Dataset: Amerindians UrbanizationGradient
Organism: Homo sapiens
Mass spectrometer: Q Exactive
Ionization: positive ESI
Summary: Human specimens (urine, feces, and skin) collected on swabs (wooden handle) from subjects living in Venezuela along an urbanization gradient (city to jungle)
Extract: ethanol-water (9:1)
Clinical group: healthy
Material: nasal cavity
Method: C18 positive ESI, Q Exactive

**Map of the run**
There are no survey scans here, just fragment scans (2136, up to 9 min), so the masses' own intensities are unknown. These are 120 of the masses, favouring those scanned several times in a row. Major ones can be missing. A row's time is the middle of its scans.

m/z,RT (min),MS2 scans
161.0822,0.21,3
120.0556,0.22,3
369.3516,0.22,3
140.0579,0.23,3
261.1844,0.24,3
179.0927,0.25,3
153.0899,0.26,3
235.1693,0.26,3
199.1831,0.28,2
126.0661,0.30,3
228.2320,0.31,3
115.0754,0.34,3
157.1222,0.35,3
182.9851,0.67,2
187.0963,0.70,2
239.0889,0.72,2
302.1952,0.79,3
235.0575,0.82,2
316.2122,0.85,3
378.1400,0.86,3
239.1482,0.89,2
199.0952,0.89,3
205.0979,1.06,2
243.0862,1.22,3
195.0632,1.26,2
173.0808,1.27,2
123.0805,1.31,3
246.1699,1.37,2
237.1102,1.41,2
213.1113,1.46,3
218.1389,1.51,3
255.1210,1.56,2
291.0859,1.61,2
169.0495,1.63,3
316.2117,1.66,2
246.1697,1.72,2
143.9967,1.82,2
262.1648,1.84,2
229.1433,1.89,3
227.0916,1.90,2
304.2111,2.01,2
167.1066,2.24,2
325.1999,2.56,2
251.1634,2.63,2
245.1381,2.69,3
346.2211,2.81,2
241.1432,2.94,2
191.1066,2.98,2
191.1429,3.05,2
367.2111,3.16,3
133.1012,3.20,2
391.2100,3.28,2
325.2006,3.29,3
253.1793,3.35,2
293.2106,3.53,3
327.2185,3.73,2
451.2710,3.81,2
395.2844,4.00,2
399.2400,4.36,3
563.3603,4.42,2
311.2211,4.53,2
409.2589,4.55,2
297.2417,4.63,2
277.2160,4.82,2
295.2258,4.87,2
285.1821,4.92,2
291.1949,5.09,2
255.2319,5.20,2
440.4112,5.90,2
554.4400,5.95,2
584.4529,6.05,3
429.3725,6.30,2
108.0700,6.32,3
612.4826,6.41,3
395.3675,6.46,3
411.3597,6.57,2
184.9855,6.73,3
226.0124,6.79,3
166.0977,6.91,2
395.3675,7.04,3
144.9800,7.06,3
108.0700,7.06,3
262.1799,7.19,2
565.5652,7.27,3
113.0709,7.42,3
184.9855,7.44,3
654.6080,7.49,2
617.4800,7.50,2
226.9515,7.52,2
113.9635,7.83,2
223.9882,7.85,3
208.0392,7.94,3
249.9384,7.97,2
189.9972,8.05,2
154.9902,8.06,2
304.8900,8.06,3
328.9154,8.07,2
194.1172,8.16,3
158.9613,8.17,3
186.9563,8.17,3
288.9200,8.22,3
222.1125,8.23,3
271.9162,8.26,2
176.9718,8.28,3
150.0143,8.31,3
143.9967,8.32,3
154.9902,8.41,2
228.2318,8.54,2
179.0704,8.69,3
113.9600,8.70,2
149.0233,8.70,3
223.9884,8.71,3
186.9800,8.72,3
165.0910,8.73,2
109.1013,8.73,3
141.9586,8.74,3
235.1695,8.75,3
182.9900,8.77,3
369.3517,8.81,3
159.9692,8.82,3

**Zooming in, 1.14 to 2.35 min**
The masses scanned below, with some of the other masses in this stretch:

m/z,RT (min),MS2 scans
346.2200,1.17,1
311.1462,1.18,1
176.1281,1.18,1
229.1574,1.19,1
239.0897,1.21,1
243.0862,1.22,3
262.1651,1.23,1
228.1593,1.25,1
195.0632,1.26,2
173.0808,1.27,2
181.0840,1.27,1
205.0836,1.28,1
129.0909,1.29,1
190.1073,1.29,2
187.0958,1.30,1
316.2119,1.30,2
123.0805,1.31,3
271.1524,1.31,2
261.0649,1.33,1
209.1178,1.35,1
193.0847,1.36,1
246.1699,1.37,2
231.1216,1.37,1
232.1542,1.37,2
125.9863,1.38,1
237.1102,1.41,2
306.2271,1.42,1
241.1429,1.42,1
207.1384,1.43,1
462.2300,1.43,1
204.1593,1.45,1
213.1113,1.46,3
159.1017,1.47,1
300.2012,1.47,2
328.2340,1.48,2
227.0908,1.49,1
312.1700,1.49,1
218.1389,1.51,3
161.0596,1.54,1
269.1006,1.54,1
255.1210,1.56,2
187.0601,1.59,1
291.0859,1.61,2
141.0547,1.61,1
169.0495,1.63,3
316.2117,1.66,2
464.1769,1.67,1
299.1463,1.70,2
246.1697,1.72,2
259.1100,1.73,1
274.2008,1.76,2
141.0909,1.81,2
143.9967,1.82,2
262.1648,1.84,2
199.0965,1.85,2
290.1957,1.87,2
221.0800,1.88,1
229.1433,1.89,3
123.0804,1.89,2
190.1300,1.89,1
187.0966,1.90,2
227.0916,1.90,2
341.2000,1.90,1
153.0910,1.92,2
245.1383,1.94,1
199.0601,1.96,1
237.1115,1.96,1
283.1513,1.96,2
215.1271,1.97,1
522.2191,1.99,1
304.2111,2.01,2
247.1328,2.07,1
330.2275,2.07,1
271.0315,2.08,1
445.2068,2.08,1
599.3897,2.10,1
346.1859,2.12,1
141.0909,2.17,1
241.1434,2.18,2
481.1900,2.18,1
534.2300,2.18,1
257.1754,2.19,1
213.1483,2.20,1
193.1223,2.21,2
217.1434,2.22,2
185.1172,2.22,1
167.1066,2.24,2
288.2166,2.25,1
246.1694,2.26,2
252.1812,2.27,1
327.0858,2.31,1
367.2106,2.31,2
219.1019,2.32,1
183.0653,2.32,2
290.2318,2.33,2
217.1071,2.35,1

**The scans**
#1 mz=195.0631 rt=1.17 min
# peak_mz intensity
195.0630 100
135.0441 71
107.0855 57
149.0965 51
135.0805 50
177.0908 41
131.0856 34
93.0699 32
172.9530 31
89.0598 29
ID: Small ions: 93.0699 C7H9+, 89.0598 C4H9O2+. No formula scored well. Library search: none.

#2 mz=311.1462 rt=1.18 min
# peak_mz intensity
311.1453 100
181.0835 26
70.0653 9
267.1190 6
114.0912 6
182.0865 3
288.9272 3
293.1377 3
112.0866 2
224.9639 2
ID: Tentative formulas, best first: C12H19N6O4+, score 0.79. Top candidate: [M+H]+ of C12H18N6O4. Under C12H19N6O4+: assigned ions: 267.1190 C10H15N6O3+, 181.0835 C6H9N6O+, 114.0912 C6H12NO+, 112.0866 C5H10N3+, 70.0653 C4H8N+. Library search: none.

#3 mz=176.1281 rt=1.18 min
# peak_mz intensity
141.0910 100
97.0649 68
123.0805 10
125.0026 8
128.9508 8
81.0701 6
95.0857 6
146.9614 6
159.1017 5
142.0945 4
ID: C8H18NO3+; most likely C8H14O3 as [M+NH4]+. No structure assigned.
Candidates for C8H14O3 [M+NH4]+, with the chance of each:
  5% 5-ethyl-5-[(1R)-1-hydroxyethyl]oxolan-2-one, CCC1(C(C)O)CCC(=O)O1
  5% 4-ethyl-5-oxohexanoic acid, CCC(CCC(=O)O)C(C)=O
  4% 6-(1-hydroxyethyl)-5-methyloxan-2-one, CC(O)C1OC(=O)CCC1C
  86% none of these
Annotated peaks:
  159.1017 C8H15O3+
  141.0910 C8H13O2+
  97.0649 C6H9O+
  95.0857 C7H11+
  81.0701 C6H9+

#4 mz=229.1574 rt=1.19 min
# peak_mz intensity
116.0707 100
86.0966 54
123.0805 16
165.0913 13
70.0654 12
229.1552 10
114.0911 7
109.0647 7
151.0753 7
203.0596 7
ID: Small ions: 109.0647 C7H9O+. No formula scored well. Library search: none.

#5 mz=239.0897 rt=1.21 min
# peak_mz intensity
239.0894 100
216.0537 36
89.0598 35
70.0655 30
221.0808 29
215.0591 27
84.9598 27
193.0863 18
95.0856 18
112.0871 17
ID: Small ions: 112.0871 C5H10N3+, 95.0856 C7H11+, 89.0598 C4H9O2+, 70.0655 C4H8N+. No formula scored well. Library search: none.

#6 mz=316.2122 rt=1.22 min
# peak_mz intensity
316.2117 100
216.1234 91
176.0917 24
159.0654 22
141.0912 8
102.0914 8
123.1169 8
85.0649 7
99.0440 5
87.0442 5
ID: [M+H]+ of C16H29NO5; best candidate, uncertain: COC(=O)CCC(=O)OCCN1C(C)(C)CC(O)CC1(C)C.
Candidates for C16H29NO5 [M+H]+, with the chance of each:
  65% COC(=O)CCC(=O)OCCN1C(C)(C)CC(O)CC1(C)C
  6% C=C(CC(=O)OC)OOCCN1C(C)(C)CC(O)CC1(C)C
  3% COC(=O)CCC(=O)OCCN1C(C)(C)CCC(O)C1(C)C
  26% none of these
Annotated peaks:
  316.2117 C16H30NO5+ (precursor)
  216.1234 C10H18NO4+
  176.0917 C7H14NO4+
  159.0654 C7H11O4+
  141.0912 C8H13O2+
  123.1169 C9H15+
  102.0914 C5H12NO+
  99.0440 C5H7O2+
  87.0442 C4H7O2+
  85.0649 C5H9O+

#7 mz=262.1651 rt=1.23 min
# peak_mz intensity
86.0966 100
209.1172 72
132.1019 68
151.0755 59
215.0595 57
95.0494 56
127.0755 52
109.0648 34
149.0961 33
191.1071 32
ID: The ion is C12H24NO5+. A better scan would help confirm this.
Annotated peaks:
  209.1172 C12H17O3+
  191.1071 C12H15O2+
  151.0755 C9H11O2+
  149.0961 C10H13O+
  127.0755 C7H11O2+
  109.0648 C7H9O+
  95.0494 C6H7O+

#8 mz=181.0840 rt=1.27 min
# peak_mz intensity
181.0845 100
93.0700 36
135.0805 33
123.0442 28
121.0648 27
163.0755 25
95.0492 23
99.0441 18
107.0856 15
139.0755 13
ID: Ion formula probably C8H14NaO3+. The call may need more than this one scan.
Annotated peaks:
  181.0845 C8H14NaO3+ (precursor)
  139.0755 C8H11O2+
  121.0648 C8H9O+
  107.0856 C8H11+
  99.0441 C5H7O2+
  95.0492 C6H7O+
  93.0700 C7H9+

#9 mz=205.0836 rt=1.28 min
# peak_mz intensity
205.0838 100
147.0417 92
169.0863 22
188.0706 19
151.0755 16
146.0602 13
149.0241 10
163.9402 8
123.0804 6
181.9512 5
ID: Ion formula probably C10H14NaO3+.
Annotated peaks:
  205.0838 C10H14NaO3+ (precursor)
  169.0863 C9H13O3+
  151.0755 C9H11O2+
  147.0417 C7H8NaO2+

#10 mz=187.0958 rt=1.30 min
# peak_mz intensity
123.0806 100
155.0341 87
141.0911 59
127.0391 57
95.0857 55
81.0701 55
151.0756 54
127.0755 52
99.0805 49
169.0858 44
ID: C9H15O4+; most likely C9H14O4 as [M+H]+. No structure assigned.
Annotated peaks:
  169.0858 C9H13O3+
  151.0756 C9H11O2+
  141.0911 C8H13O2+
  127.0755 C7H11O2+
  127.0391 C6H7O3+
  99.0805 C6H11O+
  95.0857 C7H11+
  81.0701 C6H9+

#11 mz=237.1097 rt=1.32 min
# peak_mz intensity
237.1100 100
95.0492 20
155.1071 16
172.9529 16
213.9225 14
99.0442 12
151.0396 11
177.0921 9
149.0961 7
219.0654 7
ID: The ion is C11H18NaO4+. Another ion of the same compound would help confirm this.
Annotated peaks:
  237.1100 C11H18NaO4+ (precursor)
  177.0921 C11H13O2+
  155.1071 C9H15O2+
  149.0961 C10H13O+
  99.0442 C5H7O2+
  95.0492 C6H7O+

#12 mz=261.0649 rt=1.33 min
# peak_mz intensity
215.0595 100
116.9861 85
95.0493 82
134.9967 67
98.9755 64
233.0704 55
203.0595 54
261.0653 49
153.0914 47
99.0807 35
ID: Likely calcium adduct ion: CaC9H17O6+.

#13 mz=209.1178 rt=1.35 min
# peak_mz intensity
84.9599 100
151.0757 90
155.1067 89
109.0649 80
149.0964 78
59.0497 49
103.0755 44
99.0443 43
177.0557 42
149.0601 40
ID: The ion is C12H17O3+.
Annotated peaks:
  155.1067 C9H15O2+
  151.0757 C9H11O2+
  149.0964 C10H13O+
  149.0601 C9H9O2+
  109.0649 C7H9O+
  103.0755 C5H11O2+
  99.0443 C5H7O2+
  59.0497 C3H7O+

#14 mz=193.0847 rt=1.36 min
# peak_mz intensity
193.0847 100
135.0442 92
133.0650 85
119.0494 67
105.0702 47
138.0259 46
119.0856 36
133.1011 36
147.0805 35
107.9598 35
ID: Precursor loses CH2O2 to 147.0805, C2H2O3 to 119.0856. Small ions: 119.0856 C9H11+, 105.0702 C8H9+. No formula scored well. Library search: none.

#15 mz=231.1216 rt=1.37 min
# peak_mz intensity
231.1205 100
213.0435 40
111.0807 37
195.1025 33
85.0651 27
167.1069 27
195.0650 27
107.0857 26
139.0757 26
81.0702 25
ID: Precursor loses CH2O2 + H2O to 167.1069. Small ions: 111.0807 C7H11O+, 107.0857 C8H11+, 85.0651 C5H9O+, 81.0702 C6H9+. No formula scored well. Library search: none.

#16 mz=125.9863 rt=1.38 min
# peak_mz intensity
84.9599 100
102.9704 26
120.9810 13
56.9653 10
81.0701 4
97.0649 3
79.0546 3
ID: Likely calcium adduct ion: CaC3H4NO2+.

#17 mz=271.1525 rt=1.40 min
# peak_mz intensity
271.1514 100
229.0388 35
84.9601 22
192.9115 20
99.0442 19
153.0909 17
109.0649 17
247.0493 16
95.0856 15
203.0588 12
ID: Ion formula probably C12H24NaO5+.
Annotated peaks:
  271.1514 C12H24NaO5+ (precursor)
  153.0909 C9H13O2+
  109.0649 C7H9O+
  99.0442 C5H7O2+
  95.0856 C7H11+

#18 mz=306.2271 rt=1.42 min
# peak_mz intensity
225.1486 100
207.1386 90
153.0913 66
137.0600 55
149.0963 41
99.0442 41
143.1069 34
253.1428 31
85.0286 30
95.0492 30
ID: C15H32NO5+; most likely C15H28O5 as [M+NH4]+. No structure assigned. A better scan would help confirm this.
Annotated peaks:
  225.1486 C13H21O3+
  207.1386 C13H19O2+
  153.0913 C9H13O2+
  149.0963 C10H13O+
  143.1069 C8H15O2+
  137.0600 C8H9O2+
  99.0442 C5H7O2+
  95.0492 C6H7O+
  85.0286 C4H5O2+

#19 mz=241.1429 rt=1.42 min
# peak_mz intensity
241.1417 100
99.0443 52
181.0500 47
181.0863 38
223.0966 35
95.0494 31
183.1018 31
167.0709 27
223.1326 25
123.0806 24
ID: Precursor loses H2O to 223.1326. Small ions: 167.0709 C9H11O3+, 99.0443 C5H7O2+, 95.0494 C6H7O+. No formula scored well. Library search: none.

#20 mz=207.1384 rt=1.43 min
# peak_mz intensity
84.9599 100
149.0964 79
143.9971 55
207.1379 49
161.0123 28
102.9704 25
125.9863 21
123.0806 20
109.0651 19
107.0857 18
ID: The ion is C13H19O2+.
Annotated peaks:
  207.1379 C13H19O2+ (precursor)
  149.0964 C10H13O+
  109.0651 C7H9O+
  107.0857 C8H11+

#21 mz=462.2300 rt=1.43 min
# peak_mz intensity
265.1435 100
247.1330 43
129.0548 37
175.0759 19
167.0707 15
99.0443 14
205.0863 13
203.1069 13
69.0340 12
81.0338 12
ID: [M+NH4]+ of C21H32O10; a weak lead is dihydrophaseic acid 4-O-glucoside, CC(C=CC1(O)C2(C)COC1(C)CC(OC1OC(CO)C(O)C(O)C1O)C2)=CC(=O)O or something close to it.
Candidates for C21H32O10 [M+NH4]+, with the chance of each:
  29% dihydrophaseic acid 4-O-glucoside, CC(C=CC1(O)C2(C)COC1(C)CC(OC1OC(CO)C(O)C(O)C1O)C2)=CC(=O)O
  71% none of these
Annotated peaks:
  265.1435 C15H21O4+
  247.1330 C15H19O3+
  205.0863 C12H13O3+
  203.1069 C13H15O2+
  175.0759 C11H11O2+
  167.0707 C9H11O3+
  129.0548 C6H9O3+
  99.0443 C5H7O2+
  81.0338 C5H5O+
  69.0340 C4H5O+

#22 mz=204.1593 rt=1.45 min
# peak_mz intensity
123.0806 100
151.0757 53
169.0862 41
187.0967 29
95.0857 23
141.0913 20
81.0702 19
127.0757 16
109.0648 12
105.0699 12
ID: C10H22NO3+; most likely C10H18O3 as [M+NH4]+. No structure assigned.
Annotated peaks:
  141.0913 C8H13O2+
  127.0757 C7H11O2+
  109.0648 C7H9O+
  105.0699 C8H9+
  95.0857 C7H11+
  81.0702 C6H9+

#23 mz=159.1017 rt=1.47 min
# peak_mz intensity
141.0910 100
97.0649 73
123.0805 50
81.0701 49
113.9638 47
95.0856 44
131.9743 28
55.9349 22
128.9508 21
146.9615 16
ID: C8H15O3+; most likely C8H14O3 as [M+H]+. No structure assigned.
Annotated peaks:
  141.0910 C8H13O2+
  97.0649 C6H9O+
  95.0856 C7H11+
  81.0701 C6H9+

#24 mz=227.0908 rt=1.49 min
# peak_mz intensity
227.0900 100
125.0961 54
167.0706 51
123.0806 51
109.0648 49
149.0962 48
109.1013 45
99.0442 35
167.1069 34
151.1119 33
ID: Precursor loses C2H4O2 to 167.0706. Small ions: 151.1119 C10H15O+, 149.0962 C10H13O+, 109.1013 C8H13+, 109.0648 C7H9O+, 99.0442 C5H7O2+. No formula scored well. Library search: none.

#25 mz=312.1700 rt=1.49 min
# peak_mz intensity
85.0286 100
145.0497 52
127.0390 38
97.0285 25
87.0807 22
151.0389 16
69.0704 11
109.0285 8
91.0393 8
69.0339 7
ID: Small ions: 109.0285 C6H5O2+, 97.0285 C5H5O2+, 91.0393 C3H7O3+, 87.0807 C5H11O+, 85.0286 C4H5O2+, 69.0704 C5H9+, 69.0339 C4H5O+. No formula scored well. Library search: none.

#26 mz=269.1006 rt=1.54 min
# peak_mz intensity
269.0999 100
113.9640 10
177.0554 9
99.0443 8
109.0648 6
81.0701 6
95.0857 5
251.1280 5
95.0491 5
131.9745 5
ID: Small ions: 109.0648 C7H9O+, 99.0443 C5H7O2+, 95.0857 C7H11+, 95.0491 C6H7O+, 81.0701 C6H9+. No formula scored well. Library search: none.

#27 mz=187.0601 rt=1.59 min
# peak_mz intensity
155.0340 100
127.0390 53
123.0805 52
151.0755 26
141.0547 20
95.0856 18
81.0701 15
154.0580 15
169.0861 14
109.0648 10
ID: C8H11O5+; most likely C8H10O5 as [M+H]+. No structure assigned.
Candidates for C8H10O5 [M+H]+, with the chance of each:
  18% methyl 2-(3-methoxy-5-oxo-2H-furan-2-yl)acetate, COC(=O)CC1OC(=O)C=C1OC
  82% none of these
Annotated peaks:
  155.0340 C7H7O4+
  141.0547 C7H9O3+
  127.0390 C6H7O3+
  109.0648 C7H9O+
  81.0701 C6H9+

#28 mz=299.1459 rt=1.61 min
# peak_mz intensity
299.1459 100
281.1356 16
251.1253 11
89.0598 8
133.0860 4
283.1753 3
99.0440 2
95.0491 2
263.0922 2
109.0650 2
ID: C13H24NaO6+; most likely C13H24O6 as [M+Na]+. No structure assigned.
Annotated peaks:
  299.1459 C13H24NaO6+ (precursor)
  281.1356 C13H22NaO5+
  251.1253 C12H20NaO4+
  109.0650 C7H9O+
  99.0440 C5H7O2+
  95.0491 C6H7O+
  89.0598 C4H9O2+

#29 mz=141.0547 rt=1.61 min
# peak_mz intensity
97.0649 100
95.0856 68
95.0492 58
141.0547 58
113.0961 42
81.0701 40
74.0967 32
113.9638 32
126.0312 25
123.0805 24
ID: C7H9O3+; most likely C7H8O3 as [M+H]+. No structure assigned.
Annotated peaks:
  141.0547 C7H9O3+ (precursor)
  126.0312 C6H6O3+•
  97.0649 C6H9O+
  95.0492 C6H7O+

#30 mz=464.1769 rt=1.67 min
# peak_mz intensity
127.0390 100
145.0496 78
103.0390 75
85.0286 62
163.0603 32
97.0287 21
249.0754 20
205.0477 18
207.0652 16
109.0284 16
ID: [M+NH4]+ of C19H26O12; a weak lead is COc1cc(OC2OC(COC(=O)CC(C)(O)CC(=O)O)C(O)C(O)C2O)ccc1O or something close to it.
Candidates for C19H26O12 [M+NH4]+, with the chance of each:
  28% COc1cc(OC2OC(COC(=O)CC(C)(O)CC(=O)O)C(O)C(O)C2O)ccc1O
  72% none of these
Annotated peaks:
  249.0754 C13H13O5+
  207.0652 C11H11O4+
  163.0603 C6H11O5+
  145.0496 C6H9O4+
  127.0390 C6H7O3+
  109.0284 C6H5O2+
  103.0390 C4H7O3+
  97.0287 C5H5O2+
  85.0286 C4H5O2+

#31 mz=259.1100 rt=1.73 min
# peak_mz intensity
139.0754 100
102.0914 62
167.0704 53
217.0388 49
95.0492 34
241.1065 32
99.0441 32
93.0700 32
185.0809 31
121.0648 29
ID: Small ions: 121.0648 C8H9O+, 102.0914 C5H12NO+, 99.0441 C5H7O2+, 95.0492 C6H7O+, 93.0700 C7H9+. No formula scored well. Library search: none.

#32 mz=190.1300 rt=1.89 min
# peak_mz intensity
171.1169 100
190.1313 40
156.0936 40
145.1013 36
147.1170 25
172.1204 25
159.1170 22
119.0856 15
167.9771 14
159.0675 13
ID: No formula scored well. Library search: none.

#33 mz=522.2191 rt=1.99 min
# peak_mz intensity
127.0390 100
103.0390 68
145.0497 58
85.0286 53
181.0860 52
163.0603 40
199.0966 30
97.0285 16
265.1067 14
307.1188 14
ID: C22H36NO13+; most likely C22H32O13 as [M+NH4]+. No structure assigned.
Annotated peaks:
  265.1067 C14H17O5+
  199.0966 C10H15O4+
  181.0860 C10H13O3+
  163.0603 C6H11O5+
  145.0497 C6H9O4+
  127.0390 C6H7O3+
  103.0390 C4H7O3+
  97.0285 C5H5O2+
  85.0286 C4H5O2+

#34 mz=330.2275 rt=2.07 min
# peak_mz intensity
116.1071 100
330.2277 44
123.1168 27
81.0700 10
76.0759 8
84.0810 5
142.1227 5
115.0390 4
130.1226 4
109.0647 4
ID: C17H32NO5+; most likely C17H31NO5 as [M+H]+. No structure assigned. Likely class: Fatty Acyls.
Candidates for C17H31NO5 [M+H]+, with the chance of each:
  9% COCCN1C(C)(C)CC(OC(=O)CCCC(=O)O)CC1(C)C (in silico)
  6% COCCN1C(C)(C)CC(OC(=O)CCC(=O)OC)CC1(C)C (in silico)
  85% none of these
Annotated peaks:
  330.2277 C17H32NO5+ (precursor)
  142.1227 C8H16NO+
  123.1168 C9H15+
  116.1071 C6H14NO+
  115.0390 C5H7O3+
  84.0810 C5H10N+
  81.0700 C6H9+
  76.0759 C3H10NO+

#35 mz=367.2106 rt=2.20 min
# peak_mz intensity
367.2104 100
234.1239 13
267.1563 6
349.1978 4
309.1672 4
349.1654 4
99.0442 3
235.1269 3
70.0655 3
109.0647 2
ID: Small ions: 109.0647 C7H9O+, 99.0442 C5H7O2+, 70.0655 C4H8N+. No formula scored well. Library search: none.

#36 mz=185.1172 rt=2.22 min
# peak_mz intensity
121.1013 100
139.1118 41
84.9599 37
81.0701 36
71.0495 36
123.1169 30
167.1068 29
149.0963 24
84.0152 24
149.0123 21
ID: C10H17O3+; most likely C10H16O3 as [M+H]+. No structure assigned.
Annotated peaks:
  167.1068 C10H15O2+
  149.0963 C10H13O+
  139.1118 C9H15O+
  123.1169 C9H15+
  81.0701 C6H9+
  71.0495 C4H7O+

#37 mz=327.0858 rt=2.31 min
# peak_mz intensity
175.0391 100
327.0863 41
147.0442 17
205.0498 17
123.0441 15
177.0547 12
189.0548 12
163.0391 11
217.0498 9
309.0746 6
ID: The ion is C18H15O6+. Likely class: Flavonoids.
Annotated peaks:
  327.0863 C18H15O6+ (precursor)
  309.0746 C18H13O5+
  217.0498 C12H9O4+
  205.0498 C11H9O4+
  189.0548 C11H9O3+
  177.0547 C10H9O3+
  175.0391 C10H7O3+
  163.0391 C9H7O3+
  147.0442 C9H7O2+
  123.0441 C7H7O2+

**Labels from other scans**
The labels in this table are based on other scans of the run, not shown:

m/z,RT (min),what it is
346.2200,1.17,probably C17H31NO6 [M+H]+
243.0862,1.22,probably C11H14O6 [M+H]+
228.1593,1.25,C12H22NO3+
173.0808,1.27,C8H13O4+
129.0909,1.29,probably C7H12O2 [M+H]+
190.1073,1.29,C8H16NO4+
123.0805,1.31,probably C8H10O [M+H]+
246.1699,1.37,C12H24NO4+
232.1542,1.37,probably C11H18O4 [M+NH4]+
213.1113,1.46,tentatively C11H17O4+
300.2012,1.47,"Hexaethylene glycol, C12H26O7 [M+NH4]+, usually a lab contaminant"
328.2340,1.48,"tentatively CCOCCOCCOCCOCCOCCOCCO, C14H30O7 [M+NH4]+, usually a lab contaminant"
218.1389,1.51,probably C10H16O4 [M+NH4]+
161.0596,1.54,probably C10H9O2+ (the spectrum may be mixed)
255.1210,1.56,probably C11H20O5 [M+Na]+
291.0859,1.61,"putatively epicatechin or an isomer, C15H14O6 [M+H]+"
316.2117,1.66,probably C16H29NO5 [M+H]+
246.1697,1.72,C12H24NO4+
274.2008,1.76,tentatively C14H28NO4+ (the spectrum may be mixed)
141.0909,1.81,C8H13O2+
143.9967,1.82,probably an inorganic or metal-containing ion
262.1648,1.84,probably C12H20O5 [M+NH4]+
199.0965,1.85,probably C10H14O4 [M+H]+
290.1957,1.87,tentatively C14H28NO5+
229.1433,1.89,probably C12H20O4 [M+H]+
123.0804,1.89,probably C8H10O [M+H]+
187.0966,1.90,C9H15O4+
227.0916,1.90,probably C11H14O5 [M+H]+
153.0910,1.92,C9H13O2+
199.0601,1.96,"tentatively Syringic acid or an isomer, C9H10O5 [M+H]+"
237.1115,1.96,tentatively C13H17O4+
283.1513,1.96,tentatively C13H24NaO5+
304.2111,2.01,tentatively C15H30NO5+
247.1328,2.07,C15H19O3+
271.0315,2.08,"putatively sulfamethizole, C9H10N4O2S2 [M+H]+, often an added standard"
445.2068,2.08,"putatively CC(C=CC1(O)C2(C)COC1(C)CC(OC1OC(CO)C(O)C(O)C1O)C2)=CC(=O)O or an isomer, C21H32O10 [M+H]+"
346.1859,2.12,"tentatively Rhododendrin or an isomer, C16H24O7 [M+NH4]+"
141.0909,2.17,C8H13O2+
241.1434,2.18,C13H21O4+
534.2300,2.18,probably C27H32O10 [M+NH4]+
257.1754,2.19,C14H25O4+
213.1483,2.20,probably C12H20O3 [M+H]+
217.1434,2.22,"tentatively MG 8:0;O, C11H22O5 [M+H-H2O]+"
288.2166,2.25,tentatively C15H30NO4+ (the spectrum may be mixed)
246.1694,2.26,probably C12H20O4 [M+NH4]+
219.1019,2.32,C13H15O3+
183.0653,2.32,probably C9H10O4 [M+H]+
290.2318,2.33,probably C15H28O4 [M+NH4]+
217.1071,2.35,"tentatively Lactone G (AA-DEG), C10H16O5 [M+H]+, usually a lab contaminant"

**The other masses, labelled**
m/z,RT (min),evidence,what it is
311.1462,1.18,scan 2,not assigned
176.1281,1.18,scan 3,probably C8H14O3 [M+NH4]+
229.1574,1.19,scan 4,not assigned
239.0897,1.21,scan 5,not assigned
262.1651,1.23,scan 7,probably C12H24NO5+
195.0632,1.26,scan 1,not assigned
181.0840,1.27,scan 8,tentatively C8H14NaO3+
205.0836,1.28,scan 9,tentatively C10H14NaO3+
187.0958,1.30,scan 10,probably C9H14O4 [M+H]+
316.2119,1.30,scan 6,"tentatively COC(=O)CCC(=O)OCCN1C(C)(C)CC(O)CC1(C)C, C16H29NO5 [M+H]+, usually a lab contaminant"
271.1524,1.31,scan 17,tentatively C12H24NaO5+
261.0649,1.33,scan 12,probably a calcium adduct ion
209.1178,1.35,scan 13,C12H17O3+
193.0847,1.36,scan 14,not assigned
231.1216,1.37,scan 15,not assigned
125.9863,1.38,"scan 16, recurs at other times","probably a calcium adduct ion (perhaps background, or a peak's tail)"
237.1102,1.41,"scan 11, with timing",probably [M+Na]+ of the molecule that gives 232.1542 (C11H18O4)
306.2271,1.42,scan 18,probably C15H28O5 [M+NH4]+
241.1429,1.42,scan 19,not assigned
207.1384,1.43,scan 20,C13H19O2+
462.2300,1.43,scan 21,"tentatively dihydrophaseic acid 4-O-glucoside or an isomer, C21H32O10 [M+NH4]+"
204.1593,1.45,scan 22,probably C10H18O3 [M+NH4]+
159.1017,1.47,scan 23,probably C8H14O3 [M+H]+
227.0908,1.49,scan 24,not assigned
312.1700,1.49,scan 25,not assigned
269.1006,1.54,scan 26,not assigned
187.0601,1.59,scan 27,probably C8H10O5 [M+H]+
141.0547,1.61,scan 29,probably C7H8O3 [M+H]+
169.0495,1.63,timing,probably [M+H-H2O]+ of the molecule that gives 187.0601 (C8H10O5)
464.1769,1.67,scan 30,"tentatively COc1cc(OC2OC(COC(=O)CC(C)(O)CC(=O)O)C(O)C(O)C2O)ccc1O or an isomer, C19H26O12 [M+NH4]+"
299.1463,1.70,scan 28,probably C13H24O6 [M+Na]+
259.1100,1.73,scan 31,not assigned
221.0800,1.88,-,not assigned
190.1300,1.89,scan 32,not assigned
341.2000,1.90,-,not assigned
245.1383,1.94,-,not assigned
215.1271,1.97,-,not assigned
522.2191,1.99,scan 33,probably C22H32O13 [M+NH4]+
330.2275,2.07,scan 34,probably C17H31NO5 [M+H]+
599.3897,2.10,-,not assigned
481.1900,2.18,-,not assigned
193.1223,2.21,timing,probably [M+H-2H2O]+ of the molecule that gives 246.1694 (C12H20O4)
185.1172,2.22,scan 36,probably C10H16O3 [M+H]+
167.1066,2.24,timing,probably [M+H-H2O]+ of the molecule that gives 185.1172 (C10H16O3)
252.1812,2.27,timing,probably [M+NH4]+ of the molecule that gives 217.1434 (tentatively MG 8:0;O)
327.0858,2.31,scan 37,C18H15O6+
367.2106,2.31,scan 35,not assigned

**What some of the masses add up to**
- At 1.37 min, 2 masses probably come from one molecule, C11H18O4: 232.1542 [M+NH4]+ and 237.1102 [M+Na]+.
- At 1.59 min, 2 masses probably come from one molecule, C8H10O5: 187.0601 [M+H]+ and 169.0495 [M+H-H2O]+.
- At 2.22 min, 2 masses probably come from one molecule, tentatively MG 8:0;O (C11H22O5): 217.1434 [M+H-H2O]+ and 252.1812 [M+NH4]+.
- At 2.22 min, 2 masses probably come from one molecule, C10H16O3: 185.1172 [M+H]+ and 167.1066 [M+H-H2O]+.
- At 2.26 min, 2 masses probably come from one molecule, C12H20O4: 246.1694 [M+NH4]+ and 193.1223 [M+H-2H2O]+.